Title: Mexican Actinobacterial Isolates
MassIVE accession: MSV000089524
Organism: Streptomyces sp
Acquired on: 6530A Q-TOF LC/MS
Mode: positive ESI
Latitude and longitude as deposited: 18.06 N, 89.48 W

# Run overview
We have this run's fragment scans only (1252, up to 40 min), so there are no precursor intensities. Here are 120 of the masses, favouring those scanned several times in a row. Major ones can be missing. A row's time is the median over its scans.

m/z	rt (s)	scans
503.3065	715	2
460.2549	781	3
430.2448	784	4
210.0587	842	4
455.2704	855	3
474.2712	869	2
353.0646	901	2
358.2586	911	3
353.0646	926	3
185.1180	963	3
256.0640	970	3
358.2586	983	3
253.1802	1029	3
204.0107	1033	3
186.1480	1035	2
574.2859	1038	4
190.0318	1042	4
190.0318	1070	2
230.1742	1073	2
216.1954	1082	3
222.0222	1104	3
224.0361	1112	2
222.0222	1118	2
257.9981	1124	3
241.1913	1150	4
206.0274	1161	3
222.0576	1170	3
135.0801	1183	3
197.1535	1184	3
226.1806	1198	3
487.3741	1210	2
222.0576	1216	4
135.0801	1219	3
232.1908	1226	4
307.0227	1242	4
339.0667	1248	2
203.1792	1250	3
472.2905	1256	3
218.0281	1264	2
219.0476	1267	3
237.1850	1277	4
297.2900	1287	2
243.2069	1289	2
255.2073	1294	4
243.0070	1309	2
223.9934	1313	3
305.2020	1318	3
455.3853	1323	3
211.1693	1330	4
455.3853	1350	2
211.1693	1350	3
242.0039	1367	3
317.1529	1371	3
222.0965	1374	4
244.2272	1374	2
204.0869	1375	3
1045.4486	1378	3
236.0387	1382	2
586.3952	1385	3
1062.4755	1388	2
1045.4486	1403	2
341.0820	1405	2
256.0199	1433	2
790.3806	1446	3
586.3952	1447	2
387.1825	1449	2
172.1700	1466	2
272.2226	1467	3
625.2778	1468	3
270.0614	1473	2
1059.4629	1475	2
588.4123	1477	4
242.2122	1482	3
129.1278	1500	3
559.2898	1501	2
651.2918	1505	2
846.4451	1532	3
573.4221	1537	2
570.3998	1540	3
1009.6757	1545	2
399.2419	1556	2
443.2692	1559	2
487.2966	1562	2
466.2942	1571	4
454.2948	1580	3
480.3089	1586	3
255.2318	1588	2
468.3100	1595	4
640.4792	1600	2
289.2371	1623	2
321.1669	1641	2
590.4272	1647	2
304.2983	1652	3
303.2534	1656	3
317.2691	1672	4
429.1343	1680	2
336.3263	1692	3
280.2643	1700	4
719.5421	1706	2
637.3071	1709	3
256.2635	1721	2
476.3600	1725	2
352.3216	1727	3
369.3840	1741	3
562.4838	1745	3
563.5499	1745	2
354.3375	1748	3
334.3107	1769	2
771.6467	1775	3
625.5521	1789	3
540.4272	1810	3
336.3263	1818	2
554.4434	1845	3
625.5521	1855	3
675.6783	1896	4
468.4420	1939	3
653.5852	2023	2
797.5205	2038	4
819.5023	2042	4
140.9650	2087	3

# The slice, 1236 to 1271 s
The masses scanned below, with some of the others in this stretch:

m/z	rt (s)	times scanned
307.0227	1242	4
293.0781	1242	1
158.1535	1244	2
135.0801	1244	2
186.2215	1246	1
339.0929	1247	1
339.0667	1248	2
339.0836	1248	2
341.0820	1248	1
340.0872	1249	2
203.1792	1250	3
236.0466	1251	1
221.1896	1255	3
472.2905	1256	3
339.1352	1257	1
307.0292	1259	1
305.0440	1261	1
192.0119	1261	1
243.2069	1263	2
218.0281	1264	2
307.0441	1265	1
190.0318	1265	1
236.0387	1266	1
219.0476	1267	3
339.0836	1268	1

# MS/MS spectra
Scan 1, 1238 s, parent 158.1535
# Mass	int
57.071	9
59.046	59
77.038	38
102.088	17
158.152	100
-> Composition C9H20NO+; not identified further.

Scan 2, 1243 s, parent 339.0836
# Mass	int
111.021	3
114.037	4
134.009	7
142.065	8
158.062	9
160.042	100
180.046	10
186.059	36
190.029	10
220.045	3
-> C15H19N2O3S2+; most likely C15H18N2O3S2 as [M+H]+. No structure assigned. Confidence 0.95.
Peak assignments:
- 186.059 = C8H12NO2S+
- 180.046 = C9H10NOS+
- 160.042 = C6H10NO2S+
- 142.065 = C10H8N+
- 134.009 = C4H8NS2+
- 114.037 = C5H8NS+

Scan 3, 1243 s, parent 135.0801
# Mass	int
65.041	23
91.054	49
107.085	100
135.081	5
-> C9H11O+; most likely C9H10O as [M+H]+. No structure assigned. Confidence 0.82.
Peak assignments:
- 135.081 = C9H11O+ (precursor)
- 107.085 = C8H11+ loss of CO
- 91.054 = C7H7+ loss of C2H4O
Candidates for C9H10O [M+H]+, with the chance of each:
- 2,4-Dimethylbenzaldehyde, Cc1ccc(C=O)c(C)c1, p=0.23
- 3,4-Dimethylbenzaldehyde, Cc1ccc(C=O)cc1C, p=0.07
- 3,5-Dimethylbenzaldehyde, Cc1cc(C)cc(C=O)c1, p=0.04
- none of these, p=0.66

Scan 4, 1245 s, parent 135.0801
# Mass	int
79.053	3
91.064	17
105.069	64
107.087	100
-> C9H11O+; most likely C9H10O as [M+H]+. No structure assigned. Confidence 0.85. Likely class: Benzene and substituted derivatives.
Peak assignments:
- 107.087 = C8H11+ loss of CO
- 105.069 = C8H9+ loss of CH2O
Candidates for C9H10O [M+H]+, with the chance of each:
- 3,4-Dimethylbenzaldehyde, Cc1ccc(C=O)cc1C, p=0.15
- 2,4-Dimethylbenzaldehyde, Cc1ccc(C=O)c(C)c1, p=0.07
- 3,5-Dimethylbenzaldehyde, Cc1cc(C)cc(C=O)c1, p=0.04
- none of these, p=0.74

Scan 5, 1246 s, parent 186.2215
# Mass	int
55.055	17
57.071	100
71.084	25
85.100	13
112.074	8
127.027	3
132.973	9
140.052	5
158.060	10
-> Composition C12H28N+; not identified further. Confidence 1.00.
Peak assignments:
- 85.100 = C6H13+
- 71.084 = C5H11+
- 57.071 = C4H9+
- 55.055 = C4H7+

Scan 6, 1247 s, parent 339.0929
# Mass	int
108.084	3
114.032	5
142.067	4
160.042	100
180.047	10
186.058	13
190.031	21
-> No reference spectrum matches. Tentative formulas, best first: C16H20ClN2O2S+ 0.50. If right, neutral C16H19ClN2O2S, [M+H]+. Under C16H20ClN2O2S+: assigned product ions: 190.031 C10H8NOS+, 186.058 C8H12NO2S+, 180.047 C9H10NOS+, 160.042 C6H10NO2S+, 142.067 C7H12NS+.

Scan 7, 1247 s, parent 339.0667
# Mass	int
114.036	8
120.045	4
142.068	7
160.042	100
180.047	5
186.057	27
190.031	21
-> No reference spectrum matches. Tentative formulas, best first: C14H15N2O6S+ 0.13.

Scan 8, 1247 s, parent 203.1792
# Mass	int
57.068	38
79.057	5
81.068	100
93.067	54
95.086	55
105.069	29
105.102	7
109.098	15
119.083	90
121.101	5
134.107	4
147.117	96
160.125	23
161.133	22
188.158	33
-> Composition C15H23+; not identified further. Confidence 0.92.
Peak assignments:
- 161.133 = C12H17+ loss of C3H6
- 147.117 = C11H15+ loss of C4H8
- 121.101 = C9H13+ loss of C6H10
- 105.069 = C8H9+ loss of C7H14
- 95.086 = C7H11+
- 81.068 = C6H9+

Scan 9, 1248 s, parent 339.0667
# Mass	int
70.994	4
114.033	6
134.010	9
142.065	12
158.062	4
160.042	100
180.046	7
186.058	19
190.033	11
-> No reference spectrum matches. Tentative formulas, best first: C14H15N2O6S+ 0.13.

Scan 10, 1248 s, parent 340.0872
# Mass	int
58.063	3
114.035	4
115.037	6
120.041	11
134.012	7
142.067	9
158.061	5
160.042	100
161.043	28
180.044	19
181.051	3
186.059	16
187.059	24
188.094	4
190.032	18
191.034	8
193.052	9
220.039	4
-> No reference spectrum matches. No confident formula.

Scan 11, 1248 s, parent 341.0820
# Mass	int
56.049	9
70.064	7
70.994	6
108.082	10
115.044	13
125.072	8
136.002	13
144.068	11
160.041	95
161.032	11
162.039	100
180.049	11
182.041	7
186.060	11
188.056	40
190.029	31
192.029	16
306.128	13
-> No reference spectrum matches. Tentative formulas, best first: C14H17N2O6S+ 0.09. Fragments with one fitting formula: 108.082 C7H10N+, 70.064 C4H8N+, 56.049 C3H6N+.

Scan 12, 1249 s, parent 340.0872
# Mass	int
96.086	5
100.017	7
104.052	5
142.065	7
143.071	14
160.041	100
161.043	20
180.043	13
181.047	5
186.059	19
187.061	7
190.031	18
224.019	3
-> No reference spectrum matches. Tentative formulas, best first: C15H18NO6S+ 0.15.

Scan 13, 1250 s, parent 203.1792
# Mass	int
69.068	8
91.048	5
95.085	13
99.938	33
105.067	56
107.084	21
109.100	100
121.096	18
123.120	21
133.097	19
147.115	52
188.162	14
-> Composition C15H23+; not identified further. Confidence 0.99.
Peak assignments:
- 147.115 = C11H15+ loss of C4H8
- 109.100 = C8H13+ loss of C7H10
- 107.084 = C8H11+ loss of C7H12
- 95.085 = C7H11+

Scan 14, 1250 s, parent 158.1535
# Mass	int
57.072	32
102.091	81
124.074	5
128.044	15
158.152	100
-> C9H20NO+; most likely C9H19NO as [M+H]+. No structure assigned. Confidence 0.92.
Peak assignments:
- 158.152 = C9H20NO+ (precursor)
- 102.091 = C5H12NO+ loss of C4H8
Candidates for C9H19NO [M+H]+, with the chance of each:
- N,N-dibutylformamide, CCCCN(C=O)CCCC, p=0.42
- N-tert-butyl-2,2-dimethylpropanamide, CC(C)(C)NC(=O)C(C)(C)C, p=0.09
- none of these, p=0.49

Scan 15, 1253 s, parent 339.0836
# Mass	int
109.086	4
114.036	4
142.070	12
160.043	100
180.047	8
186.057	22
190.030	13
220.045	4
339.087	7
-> C15H19N2O3S2+; most likely C15H18N2O3S2 as [M+H]+. No structure assigned. Confidence 0.87. Likely class: Carboxylic acids and derivatives. This scan alone may not settle the call.
Peak assignments:
- 190.030 = C10H8NOS+
- 180.047 = C9H10NOS+
- 160.043 = C6H10NO2S+
- 142.070 = C7H12NS+

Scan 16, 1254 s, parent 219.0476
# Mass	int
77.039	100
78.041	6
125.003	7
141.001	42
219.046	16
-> Best structure, with high confidence: Diphenylsulfone, O=S(=O)(c1ccccc1)c1ccccc1 (C12H10O2S, [M+H]+). Confidence 0.92.
Peak assignments:
- 219.046 = C12H11O2S+ (precursor)
- 141.001 = C6H5O2S+ loss of C6H6
- 77.039 = C6H5+ phenyl
Candidates for C12H10O2S [M+H]+, with the chance of each:
- Diphenylsulfone, O=S(=O)(c1ccccc1)c1ccccc1, p=0.92
- none of these, p=0.08

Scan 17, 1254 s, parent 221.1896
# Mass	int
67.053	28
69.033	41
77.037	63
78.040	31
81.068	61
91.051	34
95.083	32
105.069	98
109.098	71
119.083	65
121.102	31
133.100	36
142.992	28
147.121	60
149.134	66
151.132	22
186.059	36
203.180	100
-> Composition C15H25O+; not identified further. Confidence 1.00.
Peak assignments:
- 203.180 = C15H23+ loss of H2O
- 149.134 = C11H17+ loss of C4H8O
- 133.100 = C10H13+ loss of C5H12O
- 121.102 = C9H13+
- 105.069 = C8H9+
- 81.068 = C6H9+
- 77.037 = C6H5+
- 69.033 = C4H5O+
- 67.053 = C5H7+

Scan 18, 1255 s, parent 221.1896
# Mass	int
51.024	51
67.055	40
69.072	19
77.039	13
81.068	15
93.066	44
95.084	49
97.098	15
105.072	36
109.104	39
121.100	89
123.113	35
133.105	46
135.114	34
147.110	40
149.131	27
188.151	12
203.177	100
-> Composition C15H25O+; not identified further. Confidence 1.00.
Peak assignments:
- 203.177 = C15H23+ loss of H2O
- 149.131 = C11H17+ loss of C4H8O
- 121.100 = C9H13+
- 95.084 = C7H11+
- 77.039 = C6H5+
- 67.055 = C5H7+
- 51.024 = C4H3+

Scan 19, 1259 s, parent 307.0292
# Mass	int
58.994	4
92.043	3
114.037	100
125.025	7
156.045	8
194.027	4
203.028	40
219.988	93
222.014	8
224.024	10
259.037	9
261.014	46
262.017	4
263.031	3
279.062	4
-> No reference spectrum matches. Tentative formulas, best first: C14H12ClN2O2S+ 0.39.

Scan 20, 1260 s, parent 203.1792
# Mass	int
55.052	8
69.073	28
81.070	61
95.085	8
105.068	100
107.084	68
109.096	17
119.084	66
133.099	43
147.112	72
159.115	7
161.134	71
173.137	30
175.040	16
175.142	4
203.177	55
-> Tentative composition C15H23+. This scan alone may not settle the call.

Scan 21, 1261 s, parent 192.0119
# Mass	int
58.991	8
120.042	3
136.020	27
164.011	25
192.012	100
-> C9H6NO2S+; most likely C9H5NO2S as [M+H]+. No structure assigned.

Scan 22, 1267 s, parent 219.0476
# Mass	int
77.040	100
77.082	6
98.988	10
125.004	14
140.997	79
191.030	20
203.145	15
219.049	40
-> [M+H]+ of C12H10O2S, probably Diphenylsulfone, O=S(=O)(c1ccccc1)c1ccccc1. Confidence 0.86. Likely class: Benzene and substituted derivatives. This scan alone may not settle the call.
Peak assignments:
- 219.049 = C12H11O2S+ (precursor)
- 125.004 = C6H5OS+ loss of C6H6O
- 98.988 = C4H3OS+
- 77.040 = C6H5+ phenyl
Candidates for C12H10O2S [M+H]+, with the chance of each:
- Diphenylsulfone, O=S(=O)(c1ccccc1)c1ccccc1, p=0.86
- none of these, p=0.14

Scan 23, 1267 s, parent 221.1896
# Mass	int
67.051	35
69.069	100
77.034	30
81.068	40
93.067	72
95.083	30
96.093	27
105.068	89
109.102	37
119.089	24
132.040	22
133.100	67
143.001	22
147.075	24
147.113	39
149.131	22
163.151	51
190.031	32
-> Composition C15H25O+; not identified further. Much of the strong signal is not assigned to this ion.

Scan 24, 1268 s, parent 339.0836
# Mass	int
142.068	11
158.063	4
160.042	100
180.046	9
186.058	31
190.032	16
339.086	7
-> C15H19N2O3S2+; most likely C15H18N2O3S2 as [M+H]+. No structure assigned. This scan alone may not settle the call. Confidence 0.71.
Peak assignments:
- 339.086 = C15H19N2O3S2+ (precursor)
- 190.032 = C10H8NOS+
- 186.058 = C8H12NO2S+
- 160.042 = C6H10NO2S+
- 142.068 = C7H12NS+
Candidates for C15H18N2O3S2 [M+H]+, with the chance of each:
- Pyochelin Methyl Ester, COC(=O)C1CSC(C2CSC(c3ccccc3O)=N2)N1C, p=0.27
- Thiazostatin B, CN1C(C2CSC(c3ccccc3O)=N2)SCC1(C)C(=O)O, p=0.17
- CCN1C(C(=O)O)CSC1C1CSC(c2ccccc2O)=N1, p=0.03
- none of these, p=0.53

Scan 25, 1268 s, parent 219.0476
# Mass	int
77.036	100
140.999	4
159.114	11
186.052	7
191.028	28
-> Composition C12H11O2S+; not identified further. This scan alone may not settle the call. Much of the strong signal is not assigned to this ion.

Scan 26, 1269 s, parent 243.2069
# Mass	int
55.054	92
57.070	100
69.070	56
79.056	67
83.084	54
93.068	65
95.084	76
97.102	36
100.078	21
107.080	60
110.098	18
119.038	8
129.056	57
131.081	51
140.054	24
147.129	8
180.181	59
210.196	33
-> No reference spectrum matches. Tentative formulas, best first: C13H27N2O2+ 0.68. If right, neutral C13H26N2O2, [M+H]+. Under C13H27N2O2+: peaks explained: 131.081 C5H11N2O2+, 110.098 C7H12N+, 107.080 C3H11N2O2+, 97.102 C7H13+, 95.084 C7H11+, 93.068 C7H9+, 83.084 C6H11+, 69.070 C5H9+, 57.070 C4H9+, 55.054 C4H7+.

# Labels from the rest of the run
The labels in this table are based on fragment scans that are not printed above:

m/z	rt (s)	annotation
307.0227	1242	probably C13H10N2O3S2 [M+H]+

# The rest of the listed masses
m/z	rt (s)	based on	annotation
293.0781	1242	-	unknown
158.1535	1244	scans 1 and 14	probably C9H19NO [M+H]+
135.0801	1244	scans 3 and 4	probably C9H10O [M+H]+
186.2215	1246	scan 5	C12H28N+
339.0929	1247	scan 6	unknown
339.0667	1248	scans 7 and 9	unknown
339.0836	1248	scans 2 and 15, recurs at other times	probably C15H18N2O3S2 [M+H]+ (perhaps background, or a peak's tail)
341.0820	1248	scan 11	unknown
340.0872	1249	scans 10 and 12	unknown
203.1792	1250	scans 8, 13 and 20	C15H23+
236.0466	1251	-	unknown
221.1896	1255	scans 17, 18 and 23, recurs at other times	C15H25O+ (perhaps background, or a peak's tail)
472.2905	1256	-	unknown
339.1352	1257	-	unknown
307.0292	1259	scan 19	unknown
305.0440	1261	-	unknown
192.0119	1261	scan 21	probably C9H5NO2S [M+H]+
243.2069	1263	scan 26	unknown
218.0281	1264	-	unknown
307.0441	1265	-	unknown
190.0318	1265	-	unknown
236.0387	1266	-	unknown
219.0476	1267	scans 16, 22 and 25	Diphenylsulfone, C12H10O2S [M+H]+, usually a lab contaminant
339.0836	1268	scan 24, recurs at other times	probably C15H18N2O3S2 [M+H]+ (perhaps background, or a peak's tail)